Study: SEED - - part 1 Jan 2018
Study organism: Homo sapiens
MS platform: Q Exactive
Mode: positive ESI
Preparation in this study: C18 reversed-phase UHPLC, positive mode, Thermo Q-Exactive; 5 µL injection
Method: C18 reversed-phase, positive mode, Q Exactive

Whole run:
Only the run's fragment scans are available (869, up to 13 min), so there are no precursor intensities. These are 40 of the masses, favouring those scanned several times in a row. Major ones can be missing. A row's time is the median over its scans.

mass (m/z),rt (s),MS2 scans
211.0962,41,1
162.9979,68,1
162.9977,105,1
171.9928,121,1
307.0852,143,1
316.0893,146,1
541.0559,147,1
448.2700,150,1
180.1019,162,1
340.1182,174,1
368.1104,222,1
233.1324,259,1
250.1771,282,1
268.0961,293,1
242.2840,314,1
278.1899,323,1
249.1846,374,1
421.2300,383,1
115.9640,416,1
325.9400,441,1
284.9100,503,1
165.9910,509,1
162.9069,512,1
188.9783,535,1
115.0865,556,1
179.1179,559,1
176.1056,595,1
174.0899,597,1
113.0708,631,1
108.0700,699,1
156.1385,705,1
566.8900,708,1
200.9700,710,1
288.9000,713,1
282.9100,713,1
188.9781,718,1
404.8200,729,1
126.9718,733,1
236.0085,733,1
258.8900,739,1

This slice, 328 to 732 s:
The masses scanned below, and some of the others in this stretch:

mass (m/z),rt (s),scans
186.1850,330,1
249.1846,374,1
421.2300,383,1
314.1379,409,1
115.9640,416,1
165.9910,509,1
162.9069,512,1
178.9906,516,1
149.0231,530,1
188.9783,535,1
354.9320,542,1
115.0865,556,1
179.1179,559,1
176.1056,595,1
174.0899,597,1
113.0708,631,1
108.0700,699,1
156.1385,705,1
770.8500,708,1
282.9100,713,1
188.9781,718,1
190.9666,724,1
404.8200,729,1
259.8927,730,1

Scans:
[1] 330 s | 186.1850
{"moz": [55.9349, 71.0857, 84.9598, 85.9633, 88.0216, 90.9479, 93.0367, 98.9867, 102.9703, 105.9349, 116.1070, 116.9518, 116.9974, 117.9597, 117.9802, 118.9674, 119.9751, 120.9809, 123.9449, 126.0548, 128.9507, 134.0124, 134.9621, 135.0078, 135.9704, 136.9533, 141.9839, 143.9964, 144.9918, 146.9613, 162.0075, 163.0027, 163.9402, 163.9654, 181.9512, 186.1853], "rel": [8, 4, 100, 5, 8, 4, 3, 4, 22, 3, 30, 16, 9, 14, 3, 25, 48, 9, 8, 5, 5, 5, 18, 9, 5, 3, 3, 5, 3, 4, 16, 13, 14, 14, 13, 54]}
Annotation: Likely formula C11H23NO ([M+H]+, ion C11H24NO+). Some main peaks are unassigned, so the spectrum may be mixed.

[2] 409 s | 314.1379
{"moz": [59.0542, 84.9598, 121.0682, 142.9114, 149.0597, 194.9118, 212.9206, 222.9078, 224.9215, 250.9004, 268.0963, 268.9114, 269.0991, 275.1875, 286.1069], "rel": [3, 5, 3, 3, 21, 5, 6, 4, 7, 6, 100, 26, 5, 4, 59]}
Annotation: Mass differences fit C2H4 to 286.1069, C2H6O to 268.0963. Peaks explained: 286.1069 C16H16NO4+, 268.0963 C16H14NO3+, 149.0597 C9H9O2+. [M+H]+ of C18H19NO4; probably Coumarin 314, CCOC(=O)c1cc2cc3c4c(c2oc1=O)CCCN4CCC3 or a near isomer. Estimated probability 0.78.
Possible structures for C18H19NO4 [M+H]+ (probability):
Coumarin 314, CCOC(=O)c1cc2cc3c4c(c2oc1=O)CCCN4CCC3 43%
other 57%

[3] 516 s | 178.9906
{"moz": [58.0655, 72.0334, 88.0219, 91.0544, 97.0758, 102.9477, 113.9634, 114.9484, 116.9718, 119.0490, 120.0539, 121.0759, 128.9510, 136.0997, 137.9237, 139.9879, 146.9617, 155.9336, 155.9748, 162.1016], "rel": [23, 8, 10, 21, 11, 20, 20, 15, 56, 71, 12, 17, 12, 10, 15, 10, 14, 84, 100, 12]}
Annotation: Unknown.

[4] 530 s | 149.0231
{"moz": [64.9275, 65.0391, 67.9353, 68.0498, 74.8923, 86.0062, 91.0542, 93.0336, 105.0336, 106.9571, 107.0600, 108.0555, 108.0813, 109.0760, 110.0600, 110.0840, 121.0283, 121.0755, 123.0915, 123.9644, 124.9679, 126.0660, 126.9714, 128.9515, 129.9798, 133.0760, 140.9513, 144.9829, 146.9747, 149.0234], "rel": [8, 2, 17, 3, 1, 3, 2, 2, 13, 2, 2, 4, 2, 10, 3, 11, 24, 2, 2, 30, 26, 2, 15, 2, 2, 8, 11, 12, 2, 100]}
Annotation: Mass differences fit CO to 121.0283, CO2 to 105.0336. Assigned product ions: 121.0283 C7H5O2+, 105.0336 C7H5O+, 93.0336 C6H5O+, 65.0391 C5H5+. The ion is C8H5O3+.

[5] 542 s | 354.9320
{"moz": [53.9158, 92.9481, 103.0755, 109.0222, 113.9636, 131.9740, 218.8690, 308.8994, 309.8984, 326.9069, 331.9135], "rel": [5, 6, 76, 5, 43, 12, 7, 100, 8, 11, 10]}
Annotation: Reads as inorganic or metal-containing ion. Estimated probability 0.80.

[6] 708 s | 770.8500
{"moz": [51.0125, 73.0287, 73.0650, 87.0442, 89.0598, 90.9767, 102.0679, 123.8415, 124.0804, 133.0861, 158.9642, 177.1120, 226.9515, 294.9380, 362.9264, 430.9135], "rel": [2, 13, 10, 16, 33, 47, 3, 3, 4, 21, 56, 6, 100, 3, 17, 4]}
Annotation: Reads as salt cluster ion. Estimated probability 0.68.

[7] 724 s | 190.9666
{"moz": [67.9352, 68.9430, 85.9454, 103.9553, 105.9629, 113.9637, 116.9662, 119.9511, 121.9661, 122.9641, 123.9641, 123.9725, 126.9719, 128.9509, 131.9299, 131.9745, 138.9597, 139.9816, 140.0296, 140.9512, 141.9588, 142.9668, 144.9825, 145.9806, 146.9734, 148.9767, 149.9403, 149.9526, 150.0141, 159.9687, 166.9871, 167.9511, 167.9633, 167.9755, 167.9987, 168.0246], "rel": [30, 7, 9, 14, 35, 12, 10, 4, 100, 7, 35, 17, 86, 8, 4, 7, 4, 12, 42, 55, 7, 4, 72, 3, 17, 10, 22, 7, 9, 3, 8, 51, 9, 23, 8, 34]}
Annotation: Reads as inorganic or metal-containing ion. Estimated probability 0.80.

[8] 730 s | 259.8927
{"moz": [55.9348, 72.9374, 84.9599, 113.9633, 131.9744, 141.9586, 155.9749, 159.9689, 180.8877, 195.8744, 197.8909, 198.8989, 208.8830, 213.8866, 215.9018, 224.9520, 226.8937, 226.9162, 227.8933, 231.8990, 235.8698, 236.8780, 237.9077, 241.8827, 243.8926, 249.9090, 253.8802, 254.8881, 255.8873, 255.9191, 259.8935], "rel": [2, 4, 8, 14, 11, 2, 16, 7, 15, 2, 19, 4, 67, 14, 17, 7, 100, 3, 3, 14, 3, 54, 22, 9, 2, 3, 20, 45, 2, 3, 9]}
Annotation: Reads as inorganic or metal-containing ion. Estimated probability 0.80.

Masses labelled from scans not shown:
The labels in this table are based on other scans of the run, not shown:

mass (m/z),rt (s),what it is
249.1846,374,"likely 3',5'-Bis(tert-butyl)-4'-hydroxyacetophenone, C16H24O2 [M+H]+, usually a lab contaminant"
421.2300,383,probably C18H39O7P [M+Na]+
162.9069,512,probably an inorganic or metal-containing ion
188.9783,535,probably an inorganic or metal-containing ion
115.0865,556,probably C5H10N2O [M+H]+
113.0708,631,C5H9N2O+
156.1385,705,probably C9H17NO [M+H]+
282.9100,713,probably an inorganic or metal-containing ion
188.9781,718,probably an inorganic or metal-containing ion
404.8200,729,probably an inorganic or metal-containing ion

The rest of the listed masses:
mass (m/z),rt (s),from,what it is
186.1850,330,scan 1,probably C11H23NO [M+H]+ (the spectrum may be mixed)
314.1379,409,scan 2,"likely Coumarin 314 or an isomer, C18H19NO4 [M+H]+, usually a lab contaminant"
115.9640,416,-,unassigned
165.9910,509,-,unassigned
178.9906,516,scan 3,unassigned
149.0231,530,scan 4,probably C8H5O3+
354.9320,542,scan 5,probably an inorganic or metal-containing ion
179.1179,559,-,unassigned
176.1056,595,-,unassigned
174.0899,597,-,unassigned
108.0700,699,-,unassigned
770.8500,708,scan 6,probably a salt cluster ion
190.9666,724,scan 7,probably an inorganic or metal-containing ion
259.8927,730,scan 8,probably an inorganic or metal-containing ion